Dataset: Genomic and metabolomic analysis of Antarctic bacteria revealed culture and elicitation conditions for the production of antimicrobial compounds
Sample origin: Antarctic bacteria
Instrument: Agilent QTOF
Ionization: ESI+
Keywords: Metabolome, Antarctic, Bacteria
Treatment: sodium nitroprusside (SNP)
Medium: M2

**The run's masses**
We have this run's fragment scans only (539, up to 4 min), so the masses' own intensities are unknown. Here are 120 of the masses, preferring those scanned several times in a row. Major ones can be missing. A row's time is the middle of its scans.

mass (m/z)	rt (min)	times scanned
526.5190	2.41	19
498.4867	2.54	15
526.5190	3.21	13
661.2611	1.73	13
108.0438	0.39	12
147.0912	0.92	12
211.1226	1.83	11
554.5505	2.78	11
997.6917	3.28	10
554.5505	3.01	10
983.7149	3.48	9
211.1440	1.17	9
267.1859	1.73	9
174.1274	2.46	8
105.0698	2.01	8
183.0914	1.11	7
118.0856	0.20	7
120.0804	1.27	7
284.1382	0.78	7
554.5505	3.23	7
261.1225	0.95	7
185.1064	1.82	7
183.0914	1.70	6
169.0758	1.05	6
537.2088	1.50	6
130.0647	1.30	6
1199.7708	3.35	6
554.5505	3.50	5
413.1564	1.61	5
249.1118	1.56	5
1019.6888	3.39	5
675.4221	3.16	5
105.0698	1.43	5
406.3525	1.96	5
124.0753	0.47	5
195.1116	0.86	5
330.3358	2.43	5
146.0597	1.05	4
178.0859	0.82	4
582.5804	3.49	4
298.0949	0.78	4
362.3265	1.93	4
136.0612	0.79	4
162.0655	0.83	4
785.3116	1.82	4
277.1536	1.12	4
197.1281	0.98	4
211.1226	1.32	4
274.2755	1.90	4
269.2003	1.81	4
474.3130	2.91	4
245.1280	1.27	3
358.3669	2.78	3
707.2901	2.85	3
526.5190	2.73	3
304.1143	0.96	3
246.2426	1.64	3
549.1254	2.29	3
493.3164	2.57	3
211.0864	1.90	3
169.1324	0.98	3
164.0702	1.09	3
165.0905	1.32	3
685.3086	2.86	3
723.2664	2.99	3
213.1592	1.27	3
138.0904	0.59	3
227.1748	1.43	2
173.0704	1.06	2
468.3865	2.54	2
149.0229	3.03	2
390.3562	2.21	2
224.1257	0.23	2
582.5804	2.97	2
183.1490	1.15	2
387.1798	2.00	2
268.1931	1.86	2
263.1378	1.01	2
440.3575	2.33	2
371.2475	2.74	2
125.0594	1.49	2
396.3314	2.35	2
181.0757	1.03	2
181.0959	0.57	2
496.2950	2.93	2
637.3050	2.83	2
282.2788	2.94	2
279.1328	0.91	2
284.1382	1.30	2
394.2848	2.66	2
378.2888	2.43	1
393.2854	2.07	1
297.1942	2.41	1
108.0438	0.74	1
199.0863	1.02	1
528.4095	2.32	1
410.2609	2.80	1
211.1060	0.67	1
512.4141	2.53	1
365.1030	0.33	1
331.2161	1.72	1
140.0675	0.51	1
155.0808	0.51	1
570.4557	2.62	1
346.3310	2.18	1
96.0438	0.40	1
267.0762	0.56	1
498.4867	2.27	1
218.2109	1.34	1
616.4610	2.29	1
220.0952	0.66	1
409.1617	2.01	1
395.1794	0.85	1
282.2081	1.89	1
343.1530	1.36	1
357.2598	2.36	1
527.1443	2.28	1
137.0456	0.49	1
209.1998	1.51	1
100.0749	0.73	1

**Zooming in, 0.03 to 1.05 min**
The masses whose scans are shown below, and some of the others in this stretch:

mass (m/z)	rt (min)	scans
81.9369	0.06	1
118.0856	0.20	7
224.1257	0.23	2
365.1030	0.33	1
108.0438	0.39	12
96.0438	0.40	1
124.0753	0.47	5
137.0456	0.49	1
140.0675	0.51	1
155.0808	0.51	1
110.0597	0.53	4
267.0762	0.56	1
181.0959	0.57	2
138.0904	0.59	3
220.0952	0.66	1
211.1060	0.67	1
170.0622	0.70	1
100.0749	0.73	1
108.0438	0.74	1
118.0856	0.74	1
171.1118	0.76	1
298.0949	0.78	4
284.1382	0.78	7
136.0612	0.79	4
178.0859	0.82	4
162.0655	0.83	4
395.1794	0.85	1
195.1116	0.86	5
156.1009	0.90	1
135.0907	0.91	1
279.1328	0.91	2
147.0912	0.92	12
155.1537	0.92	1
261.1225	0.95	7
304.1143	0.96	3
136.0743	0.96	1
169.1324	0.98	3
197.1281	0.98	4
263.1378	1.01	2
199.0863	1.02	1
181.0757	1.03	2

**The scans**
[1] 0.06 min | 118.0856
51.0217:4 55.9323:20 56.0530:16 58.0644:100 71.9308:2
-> Composition C5H12NO2+; not identified further.
Peak formulas, by exact mass: 51.0217 C4H3+ | 58.0644 C3H8N+ (loss of C2H4O2)

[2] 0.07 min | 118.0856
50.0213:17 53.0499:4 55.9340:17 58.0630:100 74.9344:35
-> Composition C5H12NO2+; not identified further. Some main peaks are unassigned, so the spectrum may be mixed.

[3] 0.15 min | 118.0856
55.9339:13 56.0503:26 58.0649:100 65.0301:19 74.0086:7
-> Composition C5H12NO2+; not identified further.
Peak formulas, by exact mass: 56.0503 C3H6N+ (loss of C2H6O2) | 58.0649 C3H8N+ (loss of C2H4O2)

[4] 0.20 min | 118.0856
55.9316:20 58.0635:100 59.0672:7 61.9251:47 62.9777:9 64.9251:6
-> Composition C5H12NO2+; not identified further. A better scan would help confirm this.
Peak formulas, by exact mass: 58.0635 C3H8N+ (loss of C2H4O2)

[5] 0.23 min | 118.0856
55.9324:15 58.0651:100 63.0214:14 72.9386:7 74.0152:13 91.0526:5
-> Tentative composition C5H12NO2+.
Peak formulas, by exact mass: 58.0651 C3H8N+ (loss of C2H4O2)

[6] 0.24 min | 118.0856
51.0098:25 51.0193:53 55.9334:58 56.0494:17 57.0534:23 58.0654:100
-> Composition C5H12NO2+; not identified further. A better scan would help confirm this.

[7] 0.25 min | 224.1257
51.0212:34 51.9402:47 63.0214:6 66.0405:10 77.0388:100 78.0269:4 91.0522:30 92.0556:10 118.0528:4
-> Composition C12H18NO3+; not identified further. A better scan would help confirm this.
Peak formulas, by exact mass: 51.0212 C4H3+ | 63.0214 C5H3+ | 77.0388 C6H5+

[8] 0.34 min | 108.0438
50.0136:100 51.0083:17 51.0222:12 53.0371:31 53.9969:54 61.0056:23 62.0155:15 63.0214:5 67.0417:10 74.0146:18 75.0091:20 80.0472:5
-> Composition C6H6NO+; not identified further.
Peak formulas, by exact mass: 51.0222 C4H3+ (loss of C2H3NO) | 53.0371 C4H5+ (loss of C2HNO) | 53.9969 C2NO+ (loss of C4H6)

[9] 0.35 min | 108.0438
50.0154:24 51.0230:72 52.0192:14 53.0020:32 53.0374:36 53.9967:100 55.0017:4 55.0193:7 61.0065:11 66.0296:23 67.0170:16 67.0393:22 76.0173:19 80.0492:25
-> Composition C6H6NO+; not identified further.
Peak formulas, by exact mass: 51.0230 C4H3+ (loss of C2H3NO) | 52.0192 C3H2N+ (loss of C3H4O) | 53.0020 C3HO+ (loss of C3H5N) | 53.0374 C4H5+ (loss of C2HNO) | 53.9967 C2NO+ (loss of C4H6) | 55.0193 C3H3O+ (loss of C3H3N) | 67.0170 C4H3O+ (loss of C2H3N) | 80.0492 C5H6N+ (loss of CO)

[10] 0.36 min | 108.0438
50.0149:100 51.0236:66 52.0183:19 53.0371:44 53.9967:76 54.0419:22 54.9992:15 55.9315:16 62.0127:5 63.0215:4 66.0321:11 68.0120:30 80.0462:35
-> Composition C6H6NO+; not identified further.
Peak formulas, by exact mass: 51.0236 C4H3+ (loss of C2H3NO) | 53.0371 C4H5+ (loss of C2HNO) | 53.9967 C2NO+ (loss of C4H6) | 63.0215 C5H3+ (loss of CH3NO) | 66.0321 C4H4N+ (loss of C2H2O) | 68.0120 C3H2NO+ (loss of C3H4)

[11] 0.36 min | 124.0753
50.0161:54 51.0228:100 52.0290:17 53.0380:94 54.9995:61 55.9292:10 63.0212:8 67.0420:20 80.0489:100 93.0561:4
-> Ion C7H10NO+, likely [M+H]+ of C7H9NO; structure open.
Peak formulas, by exact mass: 51.0228 C4H3+ (loss of C3H7NO) | 53.0380 C4H5+ (loss of C3H5NO) | 63.0212 C5H3+ (loss of C2H7NO) | 80.0489 C5H6N+ (loss of C2H4O)

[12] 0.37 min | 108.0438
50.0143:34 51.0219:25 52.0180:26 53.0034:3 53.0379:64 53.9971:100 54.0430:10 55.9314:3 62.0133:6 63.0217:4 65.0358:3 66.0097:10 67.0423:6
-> Composition C6H6NO+; not identified further.
Peak formulas, by exact mass: 51.0219 C4H3+ (loss of C2H3NO) | 52.0180 C3H2N+ (loss of C3H4O) | 53.0379 C4H5+ (loss of C2HNO) | 53.9971 C2NO+ (loss of C4H6)

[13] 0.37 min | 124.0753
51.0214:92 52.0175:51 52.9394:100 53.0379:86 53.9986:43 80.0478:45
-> Ion C7H10NO+, likely [M+H]+ of C7H9NO; structure open.
Peak formulas, by exact mass: 51.0214 C4H3+ (loss of C3H7NO) | 52.0175 C3H2N+ (loss of C4H8O) | 53.0379 C4H5+ (loss of C3H5NO) | 53.9986 C2NO+ (loss of C5H10) | 80.0478 C5H6N+ (loss of C2H4O)

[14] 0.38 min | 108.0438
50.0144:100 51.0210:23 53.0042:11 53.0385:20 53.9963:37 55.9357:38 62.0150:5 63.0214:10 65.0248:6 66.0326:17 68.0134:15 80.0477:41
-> Ion C6H6NO+, likely [M+H]+ of C6H5NO; structure open.
Peak formulas, by exact mass: 53.0385 C4H5+ (loss of C2HNO) | 53.9963 C2NO+ (loss of C4H6) | 63.0214 C5H3+ (loss of CH3NO) | 66.0326 C4H4N+ (loss of C2H2O) | 68.0134 C3H2NO+ (loss of C3H4) | 80.0477 C5H6N+ (loss of CO)

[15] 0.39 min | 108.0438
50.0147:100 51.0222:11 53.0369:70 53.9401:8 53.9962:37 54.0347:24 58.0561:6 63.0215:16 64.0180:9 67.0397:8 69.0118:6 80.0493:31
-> Composition C6H6NO+; not identified further.
Peak formulas, by exact mass: 51.0222 C4H3+ (loss of C2H3NO) | 53.0369 C4H5+ (loss of C2HNO) | 53.9962 C2NO+ (loss of C4H6) | 54.0347 C3H4N+ (loss of C3H2O) | 63.0215 C5H3+ (loss of CH3NO) | 64.0180 C4H2N+ (loss of C2H4O) | 80.0493 C5H6N+ (loss of CO)

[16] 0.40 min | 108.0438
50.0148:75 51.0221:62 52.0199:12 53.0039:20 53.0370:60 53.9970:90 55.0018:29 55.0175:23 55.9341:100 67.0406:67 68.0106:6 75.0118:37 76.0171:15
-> Ion C6H6NO+, likely [M+H]+ of C6H5NO; structure open.
Peak formulas, by exact mass: 51.0221 C4H3+ (loss of C2H3NO) | 53.0370 C4H5+ (loss of C2HNO) | 53.9970 C2NO+ (loss of C4H6) | 55.0175 C3H3O+ (loss of C3H3N)

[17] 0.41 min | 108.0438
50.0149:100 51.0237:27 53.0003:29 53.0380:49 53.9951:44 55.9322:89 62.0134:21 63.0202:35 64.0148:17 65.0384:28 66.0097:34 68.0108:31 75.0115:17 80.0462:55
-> Composition C6H6NO+; not identified further. A better scan would help confirm this.

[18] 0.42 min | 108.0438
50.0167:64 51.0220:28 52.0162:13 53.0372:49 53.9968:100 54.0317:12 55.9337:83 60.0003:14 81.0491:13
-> Ion C6H6NO+, likely [M+H]+ of C6H5NO; structure open. A better scan would help confirm this.
Peak formulas, by exact mass: 53.0372 C4H5+ (loss of C2HNO) | 53.9968 C2NO+ (loss of C4H6)

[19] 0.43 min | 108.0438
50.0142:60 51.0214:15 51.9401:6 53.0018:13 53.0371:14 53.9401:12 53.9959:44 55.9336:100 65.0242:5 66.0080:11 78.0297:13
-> Ion C6H6NO+, likely [M+H]+ of C6H5NO; structure open.
Peak formulas, by exact mass: 51.0214 C4H3+ (loss of C2H3NO) | 53.0018 C3HO+ (loss of C3H5N) | 53.0371 C4H5+ (loss of C2HNO) | 53.9959 C2NO+ (loss of C4H6)
Ranked candidates for C6H5NO [M+H]+: Pyridine-3-carbaldehyde, O=Cc1cccnc1 (0.18) | not listed (0.82)

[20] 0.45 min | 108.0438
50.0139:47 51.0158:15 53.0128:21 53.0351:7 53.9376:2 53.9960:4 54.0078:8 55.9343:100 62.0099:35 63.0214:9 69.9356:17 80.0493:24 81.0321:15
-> Composition C6H6NO+; not identified further. A better scan would help confirm this. Some main peaks are unassigned, so the spectrum may be mixed.

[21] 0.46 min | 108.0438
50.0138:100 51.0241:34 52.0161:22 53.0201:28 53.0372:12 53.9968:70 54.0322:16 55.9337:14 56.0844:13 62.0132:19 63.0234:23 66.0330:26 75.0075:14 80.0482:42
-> Ion C6H6NO+, likely [M+H]+ of C6H5NO; structure open.
Peak formulas, by exact mass: 51.0241 C4H3+ (loss of C2H3NO) | 53.0372 C4H5+ (loss of C2HNO) | 53.9968 C2NO+ (loss of C4H6) | 54.0322 C3H4N+ (loss of C3H2O) | 63.0234 C5H3+ (loss of CH3NO) | 66.0330 C4H4N+ (loss of C2H2O) | 80.0482 C5H6N+ (loss of CO)
Ranked candidates for C6H5NO [M+H]+: 5-methylidenepyridin-2-one, C=C1C=CC(=O)N=C1 (0.04) | 2-methylidenepyridin-3-one, C=C1N=CC=CC1=O (0.03) | 6-iminocyclohexa-2,4-dienone, N=C1C=CC=CC1=O (0.03) | not listed (0.90)

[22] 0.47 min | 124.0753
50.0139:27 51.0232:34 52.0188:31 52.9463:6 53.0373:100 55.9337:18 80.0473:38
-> Ion C7H10NO+, likely [M+H]+ of C7H9NO; structure open.
Peak formulas, by exact mass: 51.0232 C4H3+ (loss of C3H7NO) | 52.0188 C3H2N+ (loss of C4H8O) | 53.0373 C4H5+ (loss of C3H5NO)

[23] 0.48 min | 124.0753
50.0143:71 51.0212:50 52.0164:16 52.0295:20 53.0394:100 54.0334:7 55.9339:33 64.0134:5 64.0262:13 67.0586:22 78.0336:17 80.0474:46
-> Ion C7H10NO+, likely [M+H]+ of C7H9NO; structure open.
Peak formulas, by exact mass: 51.0212 C4H3+ (loss of C3H7NO) | 53.0394 C4H5+ (loss of C3H5NO) | 54.0334 C3H4N+ (loss of C4H6O) | 78.0336 C5H4N+ (loss of C2H6O)

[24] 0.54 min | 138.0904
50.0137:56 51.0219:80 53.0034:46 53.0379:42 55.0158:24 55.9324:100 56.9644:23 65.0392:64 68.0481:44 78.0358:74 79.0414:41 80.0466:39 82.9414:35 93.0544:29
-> Ion C8H12NO+, likely [M+H]+ of C8H11NO; structure open.
Peak formulas, by exact mass: 51.0219 C4H3+ (loss of C4H9NO) | 53.0034 C3HO+ (loss of C5H11N) | 53.0379 C4H5+ (loss of C4H7NO) | 65.0392 C5H5+ (loss of C3H7NO) | 68.0481 C4H6N+ (loss of C4H6O)
Ranked candidates for C8H11NO [M+H]+: 3-pyridin-2-ylpropan-1-ol, OCCCc1ccccn1 (0.17) | not listed (0.83)

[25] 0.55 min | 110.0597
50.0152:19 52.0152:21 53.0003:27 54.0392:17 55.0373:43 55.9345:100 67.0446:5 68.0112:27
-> Ion C6H8NO+, likely [M+H]+ of C6H7NO; structure open. Some main peaks are unassigned, so the spectrum may be mixed.

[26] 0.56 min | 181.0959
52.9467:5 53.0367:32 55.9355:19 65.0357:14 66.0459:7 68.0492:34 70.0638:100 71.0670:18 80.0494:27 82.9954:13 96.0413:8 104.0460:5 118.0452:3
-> Composition C9H13N2O2+; not identified further.
Peak formulas, by exact mass: 68.0492 C4H6N+ | 70.0638 C4H8N+ | 80.0494 C5H6N+

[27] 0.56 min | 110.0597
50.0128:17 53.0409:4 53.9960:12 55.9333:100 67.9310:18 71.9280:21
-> Composition C6H8NO+; not identified further. A better scan would help confirm this. Some main peaks are unassigned, so the spectrum may be mixed.

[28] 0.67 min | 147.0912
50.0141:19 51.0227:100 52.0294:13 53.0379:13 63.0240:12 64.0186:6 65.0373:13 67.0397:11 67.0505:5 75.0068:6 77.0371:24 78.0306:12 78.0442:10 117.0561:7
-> [M+H]+ of C9H10N2; best candidate, uncertain: Dimethylbenzimidazole, Cc1cc2nc[nH]c2cc1C.
Peak formulas, by exact mass: 51.0227 C4H3+ (loss of C5H8N2) | 53.0379 C4H5+ (loss of C5H6N2) | 63.0240 C5H3+ (loss of C4H8N2) | 64.0186 C4H2N+ (loss of C5H9N) | 65.0373 C5H5+ (loss of C4H6N2) | 77.0371 C6H5+ (loss of C3H6N2)
Ranked candidates for C9H10N2 [M+H]+: Dimethylbenzimidazole, Cc1cc2nc[nH]c2cc1C (0.51) | 1,3-Dimethylpyrrolo[1,2-a]pyrazine, Cc1cn2cccc2c(C)n1 (0.06) | 3,4-Dimethylpyrrolo[1,2-a]pyrazine, Cc1ncc2cccn2c1C (0.05) | not listed (0.38)

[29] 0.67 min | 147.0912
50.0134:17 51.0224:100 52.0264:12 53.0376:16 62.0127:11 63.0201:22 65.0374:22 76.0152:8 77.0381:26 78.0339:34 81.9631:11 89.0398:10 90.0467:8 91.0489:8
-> [M+H]+ of C9H10N2; best candidate, uncertain: Dimethylbenzimidazole, Cc1cc2nc[nH]c2cc1C.
Peak formulas, by exact mass: 51.0224 C4H3+ (loss of C5H8N2) | 53.0376 C4H5+ (loss of C5H6N2) | 65.0374 C5H5+ (loss of C4H6N2) | 77.0381 C6H5+ (loss of C3H6N2) | 78.0339 C5H4N+ (loss of C4H7N) | 89.0398 C7H5+ (loss of C2H6N2)
Ranked candidates for C9H10N2 [M+H]+: Dimethylbenzimidazole, Cc1cc2nc[nH]c2cc1C (0.51) | 1,3-Dimethylpyrrolo[1,2-a]pyrazine, Cc1cn2cccc2c(C)n1 (0.06) | 3,4-Dimethylpyrrolo[1,2-a]pyrazine, Cc1ncc2cccn2c1C (0.05) | not listed (0.38)

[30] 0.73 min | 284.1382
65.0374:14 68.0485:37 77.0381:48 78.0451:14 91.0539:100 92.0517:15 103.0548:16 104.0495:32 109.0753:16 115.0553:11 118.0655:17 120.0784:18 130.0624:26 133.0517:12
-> Ion C16H18N3O2+, likely [M+H]+ of C16H17N3O2; structure open.
Peak formulas, by exact mass: 65.0374 C5H5+ | 68.0485 C4H6N+ | 77.0381 C6H5+ | 91.0539 C7H7+ | 103.0548 C8H7+ | 104.0495 C7H6N+ | 109.0753 C6H9N2+ | 115.0553 C9H7+ | 118.0655 C8H8N+

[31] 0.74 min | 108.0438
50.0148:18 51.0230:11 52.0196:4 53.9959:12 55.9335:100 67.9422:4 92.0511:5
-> Ion C6H6NO+, likely [M+H]+ of C6H5NO; structure open. Some main peaks are unassigned, so the spectrum may be mixed.

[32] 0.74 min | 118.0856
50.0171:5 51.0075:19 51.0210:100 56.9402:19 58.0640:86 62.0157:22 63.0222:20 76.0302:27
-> Composition C5H12NO2+; not identified further. A better scan would help confirm this. Some main peaks are unassigned, so the spectrum may be mixed.

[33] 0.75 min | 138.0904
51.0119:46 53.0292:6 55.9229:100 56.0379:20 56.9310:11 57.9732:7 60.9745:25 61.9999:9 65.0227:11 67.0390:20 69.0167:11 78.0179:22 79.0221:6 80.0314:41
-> Tentative composition C8H12NO+. A better scan would help confirm this. Some main peaks are unassigned, so the spectrum may be mixed.

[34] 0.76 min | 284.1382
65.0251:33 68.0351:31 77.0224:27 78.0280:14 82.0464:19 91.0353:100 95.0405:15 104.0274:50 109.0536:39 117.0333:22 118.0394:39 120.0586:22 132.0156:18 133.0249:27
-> Composition C16H18N3O2+; not identified further. A better scan would help confirm this. Some main peaks are unassigned, so the spectrum may be mixed.

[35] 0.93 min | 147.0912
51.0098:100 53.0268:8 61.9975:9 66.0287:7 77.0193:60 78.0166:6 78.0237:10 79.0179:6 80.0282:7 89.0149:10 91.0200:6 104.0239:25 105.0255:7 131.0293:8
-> Composition C9H11N2+; not identified further. Another ion of the same compound would help confirm this.

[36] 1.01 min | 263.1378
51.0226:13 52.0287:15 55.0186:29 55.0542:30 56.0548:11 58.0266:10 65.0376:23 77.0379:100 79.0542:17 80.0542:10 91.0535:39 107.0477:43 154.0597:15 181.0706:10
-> Ion C14H19N2O3+, likely [M+H]+ of C14H18N2O3; structure open.
Peak formulas, by exact mass: 51.0226 C4H3+ | 55.0186 C3H3O+ | 55.0542 C4H7+ | 65.0376 C5H5+ | 77.0379 C6H5+ | 79.0542 C6H7+ | 91.0535 C7H7+ | 107.0477 C7H7O+

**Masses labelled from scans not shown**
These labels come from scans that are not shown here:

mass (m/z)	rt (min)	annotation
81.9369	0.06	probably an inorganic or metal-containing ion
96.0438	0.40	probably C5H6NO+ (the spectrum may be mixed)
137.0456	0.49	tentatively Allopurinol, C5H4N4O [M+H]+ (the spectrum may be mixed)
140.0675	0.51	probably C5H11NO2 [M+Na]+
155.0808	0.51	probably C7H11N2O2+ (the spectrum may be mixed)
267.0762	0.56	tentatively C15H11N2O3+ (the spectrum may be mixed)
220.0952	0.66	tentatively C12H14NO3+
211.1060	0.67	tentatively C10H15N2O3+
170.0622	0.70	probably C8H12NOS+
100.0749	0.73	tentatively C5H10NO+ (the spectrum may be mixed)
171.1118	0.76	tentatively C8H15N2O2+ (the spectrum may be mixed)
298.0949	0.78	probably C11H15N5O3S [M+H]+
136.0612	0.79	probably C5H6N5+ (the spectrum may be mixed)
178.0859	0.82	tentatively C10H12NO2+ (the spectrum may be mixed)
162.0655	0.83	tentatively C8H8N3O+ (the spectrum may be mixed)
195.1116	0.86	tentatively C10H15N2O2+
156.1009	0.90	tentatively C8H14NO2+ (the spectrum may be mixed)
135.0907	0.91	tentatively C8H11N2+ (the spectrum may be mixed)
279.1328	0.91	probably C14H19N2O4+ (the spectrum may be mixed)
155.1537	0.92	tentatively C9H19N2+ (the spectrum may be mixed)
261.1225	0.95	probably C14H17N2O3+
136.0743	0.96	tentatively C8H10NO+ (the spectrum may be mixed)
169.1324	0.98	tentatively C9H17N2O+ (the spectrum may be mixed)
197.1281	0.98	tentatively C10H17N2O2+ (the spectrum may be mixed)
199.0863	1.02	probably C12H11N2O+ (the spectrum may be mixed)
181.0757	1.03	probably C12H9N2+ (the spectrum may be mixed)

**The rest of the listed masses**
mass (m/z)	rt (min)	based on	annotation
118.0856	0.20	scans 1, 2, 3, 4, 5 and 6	C5H12NO2+
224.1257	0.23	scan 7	probably C12H18NO3+
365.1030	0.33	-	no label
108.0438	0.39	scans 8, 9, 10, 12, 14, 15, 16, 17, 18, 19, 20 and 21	probably C6H5NO [M+H]+
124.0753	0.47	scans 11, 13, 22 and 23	probably C7H9NO [M+H]+
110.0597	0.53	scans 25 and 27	probably C6H7NO [M+H]+ (the spectrum may be mixed)
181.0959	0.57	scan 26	C9H13N2O2+
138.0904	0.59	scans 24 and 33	probably C8H11NO [M+H]+
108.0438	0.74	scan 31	probably C6H5NO [M+H]+ (the spectrum may be mixed)
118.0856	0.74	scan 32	probably C5H12NO2+ (the spectrum may be mixed)
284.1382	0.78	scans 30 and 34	probably C16H17N3O2 [M+H]+
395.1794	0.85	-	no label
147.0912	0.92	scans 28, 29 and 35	tentatively Dimethylbenzimidazole, C9H10N2 [M+H]+
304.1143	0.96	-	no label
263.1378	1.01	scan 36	probably C14H18N2O3 [M+H]+